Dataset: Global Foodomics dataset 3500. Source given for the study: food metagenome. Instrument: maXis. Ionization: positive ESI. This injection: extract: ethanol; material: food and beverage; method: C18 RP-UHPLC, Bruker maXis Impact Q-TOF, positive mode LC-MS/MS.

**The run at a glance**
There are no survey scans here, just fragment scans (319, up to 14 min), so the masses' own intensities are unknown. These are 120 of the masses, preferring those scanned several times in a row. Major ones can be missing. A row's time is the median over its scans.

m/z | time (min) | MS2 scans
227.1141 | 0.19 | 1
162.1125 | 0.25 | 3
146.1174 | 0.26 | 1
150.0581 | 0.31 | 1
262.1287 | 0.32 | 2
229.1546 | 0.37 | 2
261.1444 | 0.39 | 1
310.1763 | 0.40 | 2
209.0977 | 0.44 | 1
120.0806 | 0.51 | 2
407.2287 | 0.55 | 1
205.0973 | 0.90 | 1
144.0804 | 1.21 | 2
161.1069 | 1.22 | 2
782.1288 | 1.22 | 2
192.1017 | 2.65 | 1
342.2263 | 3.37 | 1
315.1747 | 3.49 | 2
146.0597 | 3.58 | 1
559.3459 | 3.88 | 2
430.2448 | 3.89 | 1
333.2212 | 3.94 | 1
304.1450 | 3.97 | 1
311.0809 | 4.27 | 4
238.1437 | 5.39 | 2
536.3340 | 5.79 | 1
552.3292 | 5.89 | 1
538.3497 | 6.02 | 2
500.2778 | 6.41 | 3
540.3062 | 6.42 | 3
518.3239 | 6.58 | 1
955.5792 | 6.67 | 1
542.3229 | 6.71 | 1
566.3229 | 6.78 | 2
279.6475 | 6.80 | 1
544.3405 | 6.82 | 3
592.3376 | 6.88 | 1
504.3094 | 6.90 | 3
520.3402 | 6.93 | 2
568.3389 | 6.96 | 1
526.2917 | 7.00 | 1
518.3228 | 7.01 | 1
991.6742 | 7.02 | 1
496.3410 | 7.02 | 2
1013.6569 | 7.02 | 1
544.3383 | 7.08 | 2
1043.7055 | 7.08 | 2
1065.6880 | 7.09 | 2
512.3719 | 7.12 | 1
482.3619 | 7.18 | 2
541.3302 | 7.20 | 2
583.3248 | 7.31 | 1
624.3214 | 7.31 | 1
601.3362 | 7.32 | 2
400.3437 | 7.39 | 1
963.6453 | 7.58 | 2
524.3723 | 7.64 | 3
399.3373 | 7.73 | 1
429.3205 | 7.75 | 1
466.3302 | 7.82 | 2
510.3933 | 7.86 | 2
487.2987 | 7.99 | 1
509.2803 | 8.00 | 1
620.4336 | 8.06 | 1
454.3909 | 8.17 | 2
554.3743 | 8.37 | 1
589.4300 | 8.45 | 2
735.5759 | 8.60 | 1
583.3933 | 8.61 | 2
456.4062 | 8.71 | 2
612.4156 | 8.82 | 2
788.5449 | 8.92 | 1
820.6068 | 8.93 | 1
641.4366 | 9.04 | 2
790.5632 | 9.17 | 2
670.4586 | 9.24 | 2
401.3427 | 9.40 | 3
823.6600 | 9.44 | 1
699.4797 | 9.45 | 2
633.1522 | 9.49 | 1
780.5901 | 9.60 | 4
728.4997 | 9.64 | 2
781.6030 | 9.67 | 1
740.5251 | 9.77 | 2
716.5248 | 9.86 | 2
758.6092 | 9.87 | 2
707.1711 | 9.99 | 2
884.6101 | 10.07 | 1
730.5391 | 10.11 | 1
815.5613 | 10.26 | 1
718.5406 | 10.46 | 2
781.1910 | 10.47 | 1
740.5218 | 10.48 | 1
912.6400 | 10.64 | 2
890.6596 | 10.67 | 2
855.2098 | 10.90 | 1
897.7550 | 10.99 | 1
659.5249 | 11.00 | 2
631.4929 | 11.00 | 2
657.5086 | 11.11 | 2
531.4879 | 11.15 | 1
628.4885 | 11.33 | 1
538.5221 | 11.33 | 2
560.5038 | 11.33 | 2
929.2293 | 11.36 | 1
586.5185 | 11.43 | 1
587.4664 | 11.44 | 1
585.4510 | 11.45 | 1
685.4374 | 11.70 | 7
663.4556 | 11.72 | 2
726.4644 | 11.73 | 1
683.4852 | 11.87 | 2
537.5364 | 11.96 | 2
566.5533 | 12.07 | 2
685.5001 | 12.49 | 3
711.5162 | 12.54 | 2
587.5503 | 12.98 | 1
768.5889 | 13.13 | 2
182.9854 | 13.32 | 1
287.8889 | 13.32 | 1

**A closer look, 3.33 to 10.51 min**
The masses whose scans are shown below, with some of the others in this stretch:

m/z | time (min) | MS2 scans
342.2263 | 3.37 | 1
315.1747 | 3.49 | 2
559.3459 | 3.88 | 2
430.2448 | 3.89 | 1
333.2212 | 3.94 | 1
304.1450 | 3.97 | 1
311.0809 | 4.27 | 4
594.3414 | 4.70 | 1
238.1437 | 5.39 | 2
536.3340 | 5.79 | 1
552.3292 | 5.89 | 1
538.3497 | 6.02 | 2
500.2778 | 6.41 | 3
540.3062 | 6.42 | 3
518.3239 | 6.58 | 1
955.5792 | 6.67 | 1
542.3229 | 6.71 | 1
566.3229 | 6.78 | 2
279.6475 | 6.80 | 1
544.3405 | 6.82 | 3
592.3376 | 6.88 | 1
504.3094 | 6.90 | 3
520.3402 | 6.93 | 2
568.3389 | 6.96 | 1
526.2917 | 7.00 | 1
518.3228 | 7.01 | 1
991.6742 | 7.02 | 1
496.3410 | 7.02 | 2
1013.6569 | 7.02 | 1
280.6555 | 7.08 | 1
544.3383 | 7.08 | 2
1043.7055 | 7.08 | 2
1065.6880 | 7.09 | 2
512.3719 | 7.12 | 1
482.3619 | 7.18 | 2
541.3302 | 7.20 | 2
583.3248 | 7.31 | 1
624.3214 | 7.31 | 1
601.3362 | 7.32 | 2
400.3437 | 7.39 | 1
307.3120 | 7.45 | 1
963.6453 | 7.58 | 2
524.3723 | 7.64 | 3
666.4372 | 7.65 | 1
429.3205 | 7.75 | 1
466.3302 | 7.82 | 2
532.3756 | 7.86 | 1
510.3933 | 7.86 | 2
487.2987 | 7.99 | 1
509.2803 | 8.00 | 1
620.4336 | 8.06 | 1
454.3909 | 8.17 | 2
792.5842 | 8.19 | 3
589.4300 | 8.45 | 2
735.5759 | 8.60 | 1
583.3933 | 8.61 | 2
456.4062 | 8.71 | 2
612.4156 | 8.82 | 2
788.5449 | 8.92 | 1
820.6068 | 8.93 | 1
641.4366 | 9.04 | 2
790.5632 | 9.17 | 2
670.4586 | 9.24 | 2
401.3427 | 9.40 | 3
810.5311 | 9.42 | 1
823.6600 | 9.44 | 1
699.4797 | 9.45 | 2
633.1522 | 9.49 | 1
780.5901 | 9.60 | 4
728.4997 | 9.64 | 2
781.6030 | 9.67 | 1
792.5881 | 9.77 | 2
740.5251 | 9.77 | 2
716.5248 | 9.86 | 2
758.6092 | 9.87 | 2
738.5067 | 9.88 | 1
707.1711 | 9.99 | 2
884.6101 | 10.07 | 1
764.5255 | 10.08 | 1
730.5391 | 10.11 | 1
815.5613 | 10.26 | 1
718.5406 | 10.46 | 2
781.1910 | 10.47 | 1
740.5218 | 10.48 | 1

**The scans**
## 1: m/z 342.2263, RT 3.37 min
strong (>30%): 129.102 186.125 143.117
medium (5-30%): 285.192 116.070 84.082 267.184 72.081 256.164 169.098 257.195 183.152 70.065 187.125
Best ion formula, uncertain: C18H32NO5+. The call may need more than this one scan. (p = 0.56).
Assigned peaks:
  m/z 116.070 C5H10NO2+
  m/z 84.082 C5H10N+
  m/z 72.081 C4H10N+
  m/z 70.065 C4H8N+

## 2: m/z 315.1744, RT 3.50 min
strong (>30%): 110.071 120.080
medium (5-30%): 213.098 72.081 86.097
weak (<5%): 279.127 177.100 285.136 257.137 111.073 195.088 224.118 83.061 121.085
Small ions: 86.097 C5H12N+, 72.081 C4H10N+.

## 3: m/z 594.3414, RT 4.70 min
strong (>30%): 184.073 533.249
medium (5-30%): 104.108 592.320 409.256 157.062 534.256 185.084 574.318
Likely formula C28H52NO10P ([M+H]+, ion C28H53NO10P+). (p = 0.77).
Assigned peaks:
  m/z 409.256 C23H37O6+
  m/z 157.062 C4H14O4P+
  m/z 104.108 C5H14NO+
Ranked candidates for C28H52NO10P [M+H]+:
  CCCCCC(O)C=CC1C(O)CC(O)C1CC=CCCCC(=O)OC(CO)COP(=O)([O-])OCC[N+](C)(C)C (in silico), p=7%
  CCCCCC(O)C=CC1C2CC(OO2)C1CCCCCCC(=O)OC(CO)COP(=O)([O-])OCC[N+](C)(C)C (in silico), p=3%
  not listed, p=90%

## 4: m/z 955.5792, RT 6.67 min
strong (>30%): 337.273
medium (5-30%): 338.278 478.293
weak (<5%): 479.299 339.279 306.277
Best ion formula, uncertain: C46H89N2O14P2+. (p = 0.87) Class: Glycerophospholipids.

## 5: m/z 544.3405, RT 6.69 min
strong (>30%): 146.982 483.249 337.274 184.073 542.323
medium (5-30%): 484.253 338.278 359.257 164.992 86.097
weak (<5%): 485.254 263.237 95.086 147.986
Composition C28H51NO7P+; not identified further. Some main peaks are unassigned, so the spectrum may be mixed.

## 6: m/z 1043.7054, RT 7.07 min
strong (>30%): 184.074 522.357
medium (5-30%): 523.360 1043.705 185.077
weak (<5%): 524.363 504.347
Composition C52H105N2O14P2+; not identified further.

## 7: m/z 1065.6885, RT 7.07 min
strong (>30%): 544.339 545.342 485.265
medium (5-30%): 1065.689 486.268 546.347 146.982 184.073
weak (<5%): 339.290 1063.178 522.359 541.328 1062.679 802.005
Best ion formula, uncertain: C52H104N2NaO14P2+. This ion alone may not settle the call. Some main peaks are unassigned, so the spectrum may be mixed.

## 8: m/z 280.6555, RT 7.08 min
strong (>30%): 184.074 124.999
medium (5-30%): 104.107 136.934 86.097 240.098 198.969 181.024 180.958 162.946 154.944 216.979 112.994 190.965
Likely inorganic or metal-containing ion. This scan alone may not settle the call. (p = 0.78)

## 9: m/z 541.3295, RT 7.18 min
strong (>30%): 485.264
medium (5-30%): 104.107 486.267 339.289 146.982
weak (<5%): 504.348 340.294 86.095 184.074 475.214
Best ion formula, uncertain: C29H50O7P+. This ion alone may not settle the call. (p = 0.67).
Assigned peaks:
  m/z 485.264 C25H42O7P+
  m/z 339.289 C21H39O3+

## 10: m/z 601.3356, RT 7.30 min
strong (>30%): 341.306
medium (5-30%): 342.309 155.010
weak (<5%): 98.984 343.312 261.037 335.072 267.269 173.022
Likely the lipid LPI 18:0 (C27H53O12P, [M+H]+). (p = 0.78).
Assigned peaks:
  m/z 341.306 C21H41O3+
  m/z 155.010 C3H8O5P+
  m/z 98.984 H4O4P+

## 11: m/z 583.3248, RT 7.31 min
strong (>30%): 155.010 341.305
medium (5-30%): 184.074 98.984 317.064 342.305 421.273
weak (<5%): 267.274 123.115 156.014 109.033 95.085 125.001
Likely the lipid LPI 18:0 (C27H53O12P, [M+H-H2O]+). (p = 0.78).
Assigned peaks:
  m/z 421.273 C21H42O6P+
  m/z 341.305 C21H41O3+
  m/z 155.010 C3H8O5P+
  m/z 98.984 H4O4P+

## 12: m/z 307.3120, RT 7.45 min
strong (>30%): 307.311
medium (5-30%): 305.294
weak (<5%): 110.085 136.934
Best ion formula, uncertain: C20H39N2+.

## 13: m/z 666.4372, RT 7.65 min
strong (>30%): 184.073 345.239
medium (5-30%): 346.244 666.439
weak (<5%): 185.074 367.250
Likely formula C33H64NO10P ([M+H]+, ion C33H65NO10P+). (p = 0.78). Class: Glycerophospholipids.
Assigned peaks:
  m/z 666.439 precursor
  m/z 367.250 C21H35O5+
  m/z 345.239 C22H33O3+

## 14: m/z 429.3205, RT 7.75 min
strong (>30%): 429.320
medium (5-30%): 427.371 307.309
Composition C24H45O6+; not identified further. This scan alone may not settle the call.

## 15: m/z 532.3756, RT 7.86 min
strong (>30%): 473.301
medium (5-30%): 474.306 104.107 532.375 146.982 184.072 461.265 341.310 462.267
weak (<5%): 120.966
Likely the lipid LPC O-18:0 (C26H56NO6P, [M+Na]+). (p = 0.78).
Assigned peaks:
  m/z 532.375 precursor
  m/z 473.301 C23H47NaO6P+
  m/z 146.982 C2H5NaO4P+
  m/z 104.107 C5H14NO+

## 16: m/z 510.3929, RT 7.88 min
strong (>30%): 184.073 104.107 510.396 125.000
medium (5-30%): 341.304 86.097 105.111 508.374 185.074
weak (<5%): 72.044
Appears at about the same time as scan 15, and the two masses fit one molecule, C26H56NO6P, as [M+Na]+ there and [M+H]+ here. Likely the lipid LPC O-18:0 (C26H56NO6P, [M+H]+). (p = 0.77).
Assigned peaks:
  m/z 510.396 precursor
  m/z 341.304 C21H41O3+
  m/z 125.000 C2H6O4P+
  m/z 104.107 C5H14NO+
  m/z 86.097 C5H12N+
  m/z 72.044 C3H6NO+

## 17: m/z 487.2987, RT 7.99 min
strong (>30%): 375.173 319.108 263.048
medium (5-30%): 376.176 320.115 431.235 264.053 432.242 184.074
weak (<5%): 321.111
[M+H]+ of C29H43O4P; best candidate, uncertain: CC(C)(C)c1cc2c(c(C(C)(C)C)c1)OP(=O)(O)Oc1c(cc(C(C)(C)C)cc1C(C)(C)C)C2. (p = 0.52).
Assigned peaks:
  m/z 431.235 C25H36O4P+
  m/z 375.173 C21H28O4P+
  m/z 319.108 C17H20O4P+
Ranked candidates for C29H43O4P [M+H]+:
  CC(C)(C)c1cc2c(c(C(C)(C)C)c1)OP(=O)(O)Oc1c(cc(C(C)(C)C)cc1C(C)(C)C)C2, p=52%
  CC(C)(C)c1ccc2c(C(C)(C)C)c1Cc1c(C(C)(C)C)ccc(c1C(C)(C)C)OP(=O)(O)O2, p=4%
  COP1(=O)Oc2c(cc(C(C)(C)C)cc2C(C)(C)C)-c2cc(C(C)(C)C)cc(C(C)(C)C)c2O1, p=4%
  CC(C)(C)c1cc2c(c(C(C)(C)C)c1)Cc1c(cc(C(C)(C)C)cc1C(C)(C)C)OP(=O)(O)O2, p=4%
  not listed, p=36%

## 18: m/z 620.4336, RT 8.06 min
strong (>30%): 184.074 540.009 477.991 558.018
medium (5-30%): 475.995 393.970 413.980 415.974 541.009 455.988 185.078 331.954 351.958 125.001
Likely formula C32H62NO8P ([M+H]+, ion C32H63NO8P+).

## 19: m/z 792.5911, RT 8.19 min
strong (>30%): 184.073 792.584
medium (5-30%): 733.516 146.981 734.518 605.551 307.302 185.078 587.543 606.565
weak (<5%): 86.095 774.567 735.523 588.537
Best ion formula, uncertain: C46H83NO7P+. The call may need more than this one scan. (p = 0.64).
Assigned peaks:
  m/z 792.584 precursor
  m/z 733.516 C43H74O7P+
  m/z 606.565 C42H72NO+
  m/z 605.551 C39H73O4+
  m/z 307.302 C21H39O+
  m/z 86.095 C5H12N+

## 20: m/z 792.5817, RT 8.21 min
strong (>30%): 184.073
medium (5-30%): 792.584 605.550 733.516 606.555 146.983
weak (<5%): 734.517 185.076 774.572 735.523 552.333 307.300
Best ion formula, uncertain: C42H83NO10P+. (p = 0.82). Class: Glycerophospholipids. This scan alone may not settle the call.
Assigned peaks:
  m/z 606.555 C35H77NO4P+
  m/z 605.550 C39H73O4+
  m/z 146.983 C4H4O4P+

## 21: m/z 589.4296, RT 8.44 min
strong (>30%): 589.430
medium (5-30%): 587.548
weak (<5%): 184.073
Composition C30H62NaO9+; not identified further. This ion alone may not settle the call.

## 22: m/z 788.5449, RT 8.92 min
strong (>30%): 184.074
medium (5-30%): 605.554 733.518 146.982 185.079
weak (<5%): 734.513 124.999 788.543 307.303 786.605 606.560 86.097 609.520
Likely the lipid PS 36:2 (C42H78NO10P, [M+H]+). (p = 0.81).
Assigned peaks:
  m/z 788.543 precursor
  m/z 734.513 C42H73NO7P+
  m/z 605.554 C39H73O4+

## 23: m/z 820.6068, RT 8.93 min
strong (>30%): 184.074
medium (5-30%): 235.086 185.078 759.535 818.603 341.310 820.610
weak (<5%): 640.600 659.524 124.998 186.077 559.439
Best ion formula, uncertain: C44H87NO10P+. (p = 0.73). Class: Glycerophospholipids. This scan alone may not settle the call.
Assigned peaks:
  m/z 659.524 C41H71O6+
  m/z 640.600 C43H78NO2+

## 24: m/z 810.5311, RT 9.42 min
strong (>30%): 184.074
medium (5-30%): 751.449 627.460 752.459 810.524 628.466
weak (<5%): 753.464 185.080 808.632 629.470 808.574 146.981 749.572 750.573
Best ion formula, uncertain: C42H78NNaO10P+. This ion alone may not settle the call. (p = 0.54).
Assigned peaks:
  m/z 810.524 precursor
  m/z 751.449 C39H69NaO10P+

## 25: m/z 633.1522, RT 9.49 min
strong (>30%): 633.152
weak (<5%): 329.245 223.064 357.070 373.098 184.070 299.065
Likely siloxane background ion. This scan alone may not settle the call. (p = 0.93)

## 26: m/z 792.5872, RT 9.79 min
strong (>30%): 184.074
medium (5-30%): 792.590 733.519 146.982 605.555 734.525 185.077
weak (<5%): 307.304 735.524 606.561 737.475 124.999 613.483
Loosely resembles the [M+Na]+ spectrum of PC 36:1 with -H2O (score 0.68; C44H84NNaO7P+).

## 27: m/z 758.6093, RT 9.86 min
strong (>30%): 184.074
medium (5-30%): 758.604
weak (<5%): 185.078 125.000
Best ion formula, uncertain: C43H85NO7P+. (p = 0.87) Class: Glycerophospholipids.

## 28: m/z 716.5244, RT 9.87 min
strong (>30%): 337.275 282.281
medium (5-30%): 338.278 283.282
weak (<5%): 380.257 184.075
[M+H]+ of C39H74NO8P; a weak lead is CCCCCC=CCC=CCCCCCCCC(=O)OCC(O)COP(=O)(O)OCCNC(=O)CCCCCCCCCCCCCCC or something close to it. (p = 0.63). Class: Glycerophospholipids.
Assigned peaks:
  m/z 337.275 C21H37O3+
  m/z 282.281 C18H36NO+

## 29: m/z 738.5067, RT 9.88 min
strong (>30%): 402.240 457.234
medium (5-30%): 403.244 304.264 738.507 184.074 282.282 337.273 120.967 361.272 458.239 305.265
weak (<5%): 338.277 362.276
Comes out with scan 28, and the two masses fit one molecule, C39H74NO8P, as [M+H]+ there and [M+Na]+ here. [M+Na]+ of C39H74NO8P; a weak lead is CCCCCC=CCC=CCCCCCCCC(=O)OCC(O)COP(=O)(O)OCCNC(=O)CCCCCCCCCCCCCCC or something close to it. (p = 0.58). Class: Glycerophospholipids.
Assigned peaks:
  m/z 738.507 precursor
  m/z 304.264 C20H34NO+
  m/z 120.967 C2H2O4P+

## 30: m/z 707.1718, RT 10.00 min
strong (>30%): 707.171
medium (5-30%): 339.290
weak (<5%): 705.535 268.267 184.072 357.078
Likely siloxane background ion. This scan alone may not settle the call. (p = 0.93)

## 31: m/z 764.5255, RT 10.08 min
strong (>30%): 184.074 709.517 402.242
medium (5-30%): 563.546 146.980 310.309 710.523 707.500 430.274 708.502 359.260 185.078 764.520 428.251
Best ion formula, uncertain: C43H75NO8P+.
Assigned peaks:
  m/z 764.520 precursor
  m/z 709.517 C41H74O7P+
  m/z 707.500 C41H72O7P+
  m/z 430.274 C22H41NO5P+
  m/z 310.309 C20H40NO+

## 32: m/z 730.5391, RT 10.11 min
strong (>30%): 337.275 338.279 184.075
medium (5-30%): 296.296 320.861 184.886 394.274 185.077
[M+H]+ of C40H76NO8P; a weak lead is CCCCCC=CCC=CCCCCCCCC(=O)OCC(O)COP(=O)(O)OCCNC(=O)CCCCCCCCCCCCCCCC or something close to it. (p = 0.61). Class: Glycerophospholipids.
Assigned peaks:
  m/z 337.275 C21H37O3+
  m/z 296.296 C19H38NO+

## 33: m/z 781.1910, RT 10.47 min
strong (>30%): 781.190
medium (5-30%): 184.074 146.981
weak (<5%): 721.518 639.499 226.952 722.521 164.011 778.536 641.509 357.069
Likely siloxane background ion. This scan alone may not settle the call. (p = 0.93)

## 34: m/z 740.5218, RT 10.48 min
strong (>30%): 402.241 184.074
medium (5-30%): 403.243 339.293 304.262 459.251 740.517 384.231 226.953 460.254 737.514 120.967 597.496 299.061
[M+H]+ of C41H74NO8P; a weak lead is LNAPE 18:2/N-18:2, CCCCCC=CCC=CCCCCCCCC(=O)NCCOP(=O)(O)OCC(O)COC(=O)CCCCCCCC=CCC=CCCCCC or something close to it. (p = 0.65). Class: Glycerophospholipids. This scan alone may not settle the call.
Assigned peaks:
  m/z 740.517 precursor
  m/z 459.251 C23H40O7P+
  m/z 304.262 C20H34NO+
  m/z 120.967 C2H2O4P+

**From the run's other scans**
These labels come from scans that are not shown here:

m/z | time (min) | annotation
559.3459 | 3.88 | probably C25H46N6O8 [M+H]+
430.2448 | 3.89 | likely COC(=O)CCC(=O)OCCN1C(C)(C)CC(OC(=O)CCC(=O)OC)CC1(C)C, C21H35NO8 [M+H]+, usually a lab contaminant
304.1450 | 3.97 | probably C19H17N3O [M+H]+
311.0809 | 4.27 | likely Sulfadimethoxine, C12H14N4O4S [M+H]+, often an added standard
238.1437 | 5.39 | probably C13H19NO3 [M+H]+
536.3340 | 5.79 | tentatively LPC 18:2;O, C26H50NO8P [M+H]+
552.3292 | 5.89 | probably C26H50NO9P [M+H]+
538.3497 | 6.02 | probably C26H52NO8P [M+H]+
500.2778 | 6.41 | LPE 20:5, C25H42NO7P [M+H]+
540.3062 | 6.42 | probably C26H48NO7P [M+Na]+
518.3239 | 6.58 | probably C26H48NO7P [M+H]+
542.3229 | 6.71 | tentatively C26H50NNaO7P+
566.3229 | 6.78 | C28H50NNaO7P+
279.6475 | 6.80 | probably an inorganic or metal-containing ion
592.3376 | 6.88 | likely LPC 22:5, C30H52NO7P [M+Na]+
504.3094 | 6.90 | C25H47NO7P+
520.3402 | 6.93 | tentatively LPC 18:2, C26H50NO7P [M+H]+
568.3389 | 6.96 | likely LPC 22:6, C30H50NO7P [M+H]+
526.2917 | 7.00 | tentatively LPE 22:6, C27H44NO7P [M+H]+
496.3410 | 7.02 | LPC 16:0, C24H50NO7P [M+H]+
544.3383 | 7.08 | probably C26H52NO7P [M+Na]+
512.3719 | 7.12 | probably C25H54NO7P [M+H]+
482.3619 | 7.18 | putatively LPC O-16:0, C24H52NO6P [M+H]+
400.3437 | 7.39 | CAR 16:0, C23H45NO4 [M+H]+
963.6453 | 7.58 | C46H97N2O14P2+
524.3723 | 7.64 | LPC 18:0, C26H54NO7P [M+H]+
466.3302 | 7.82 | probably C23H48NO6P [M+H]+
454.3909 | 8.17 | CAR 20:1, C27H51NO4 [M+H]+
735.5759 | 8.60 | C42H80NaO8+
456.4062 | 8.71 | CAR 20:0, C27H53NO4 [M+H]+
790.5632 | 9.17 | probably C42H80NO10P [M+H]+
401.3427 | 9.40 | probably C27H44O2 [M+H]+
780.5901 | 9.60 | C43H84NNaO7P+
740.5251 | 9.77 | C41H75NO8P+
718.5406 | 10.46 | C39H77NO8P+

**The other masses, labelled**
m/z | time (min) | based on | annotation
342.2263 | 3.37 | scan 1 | tentatively C18H32NO5+
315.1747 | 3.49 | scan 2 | no label
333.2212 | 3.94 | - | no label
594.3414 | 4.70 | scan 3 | probably C28H52NO10P [M+H]+
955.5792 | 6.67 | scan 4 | tentatively C46H89N2O14P2+
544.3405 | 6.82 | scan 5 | probably C28H51NO7P+ (the spectrum may be mixed)
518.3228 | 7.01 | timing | probably [M+Na]+ of the molecule that gives 496.3410 (LPC 16:0)
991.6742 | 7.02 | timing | probably [2M+H]+ of the molecule that gives 496.3410 (LPC 16:0)
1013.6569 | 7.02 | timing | probably [2M+Na]+ of the molecule that gives 496.3410 (LPC 16:0)
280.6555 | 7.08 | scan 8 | probably an inorganic or metal-containing ion
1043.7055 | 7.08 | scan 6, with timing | probably [2M+H]+ of the molecule that gives 544.3383 (C26H52NO7P)
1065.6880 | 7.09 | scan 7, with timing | probably [2M+Na]+ of the molecule that gives 544.3383 (C26H52NO7P)
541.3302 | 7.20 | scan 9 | tentatively C29H50O7P+
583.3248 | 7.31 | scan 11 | likely LPI 18:0, C27H53O12P [M+H-H2O]+
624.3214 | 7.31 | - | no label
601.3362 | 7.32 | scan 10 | likely LPI 18:0, C27H53O12P [M+H]+
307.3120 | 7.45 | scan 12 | tentatively C20H39N2+
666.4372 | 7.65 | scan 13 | probably C33H64NO10P [M+H]+
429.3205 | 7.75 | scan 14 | probably C24H45O6+
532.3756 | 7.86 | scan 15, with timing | probably [M+Na]+ of the molecule that gives 510.3933 (likely LPC O-18:0)
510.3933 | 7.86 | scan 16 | likely LPC O-18:0, C26H56NO6P [M+H]+
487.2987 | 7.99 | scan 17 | tentatively CC(C)(C)c1cc2c(c(C(C)(C)C)c1)OP(=O)(O)Oc1c(cc(C(C)(C)C)cc1C(C)(C)C)C2, C29H43O4P [M+H]+, usually a lab contaminant
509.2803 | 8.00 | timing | probably [M+Na]+ of the molecule that gives 487.2987 (C29H43O4P), usually a lab contaminant
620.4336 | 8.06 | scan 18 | probably C32H62NO8P [M+H]+
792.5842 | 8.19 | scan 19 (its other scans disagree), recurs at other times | tentatively C46H83NO7P+ (perhaps background, or a peak's tail)
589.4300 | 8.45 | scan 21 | probably C30H62NaO9+
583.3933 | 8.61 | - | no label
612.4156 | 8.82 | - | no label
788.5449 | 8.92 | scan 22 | likely PS 36:2, C42H78NO10P [M+H]+
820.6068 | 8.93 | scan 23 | tentatively C44H87NO10P+
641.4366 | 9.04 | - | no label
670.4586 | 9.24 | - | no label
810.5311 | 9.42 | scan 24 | tentatively C42H78NNaO10P+
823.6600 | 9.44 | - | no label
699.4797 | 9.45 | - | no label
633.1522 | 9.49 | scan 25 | probably a siloxane background ion
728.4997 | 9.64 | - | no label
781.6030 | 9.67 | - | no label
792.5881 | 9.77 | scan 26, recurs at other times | no label (perhaps background, or a peak's tail)
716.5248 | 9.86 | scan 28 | tentatively CCCCCC=CCC=CCCCCCCCC(=O)OCC(O)COP(=O)(O)OCCNC(=O)CCCCCCCCCCCCCCC or an isomer, C39H74NO8P [M+H]+
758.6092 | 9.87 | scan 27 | tentatively C43H85NO7P+
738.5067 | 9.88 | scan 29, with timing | probably [M+Na]+ of the molecule that gives 716.5248 (C39H74NO8P)
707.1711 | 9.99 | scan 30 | probably a siloxane background ion
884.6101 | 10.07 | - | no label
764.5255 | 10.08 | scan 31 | tentatively C43H75NO8P+
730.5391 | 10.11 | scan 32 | tentatively CCCCCC=CCC=CCCCCCCCC(=O)OCC(O)COP(=O)(O)OCCNC(=O)CCCCCCCCCCCCCCCC or an isomer, C40H76NO8P [M+H]+
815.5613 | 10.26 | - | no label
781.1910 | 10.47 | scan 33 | probably a siloxane background ion
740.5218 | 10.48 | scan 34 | tentatively LNAPE 18:2/N-18:2 or an isomer, C41H74NO8P [M+H]+

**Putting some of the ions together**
- At 7.02 min, 4 masses probably come from one molecule, LPC 16:0 (C24H50NO7P): 496.3410 [M+H]+, 518.3228 [M+Na]+, 991.6742 [2M+H]+ and 1013.6569 [2M+Na]+.
- At 7.08 min, 3 masses probably come from one molecule, C26H52NO7P: 544.3383 [M+Na]+, 1043.7055 [2M+H]+ and 1065.6880 [2M+Na]+.
- At 7.86 min, 2 masses probably come from one molecule, likely LPC O-18:0 (C26H56NO6P): 510.3933 [M+H]+ and 532.3756 [M+Na]+.
- At 7.99 min, 2 masses probably come from one molecule, tentatively CC(C)(C)c1cc2c(c(C(C)(C)C)c1)OP(=O)(O)Oc1c(cc(C(C)(C)C)cc1C(C)(C)C)C2 (C29H43O4P), usually a lab contaminant: 487.2987 [M+H]+ and 509.2803 [M+Na]+.
- At 9.86 min, 2 masses probably come from one molecule, tentatively CCCCCC=CCC=CCCCCCCCC(=O)OCC(O)COP(=O)(O)OCCNC(=O)CCCCCCCCCCCCCCC or an isomer (C39H74NO8P): 716.5248 [M+H]+ and 738.5067 [M+Na]+.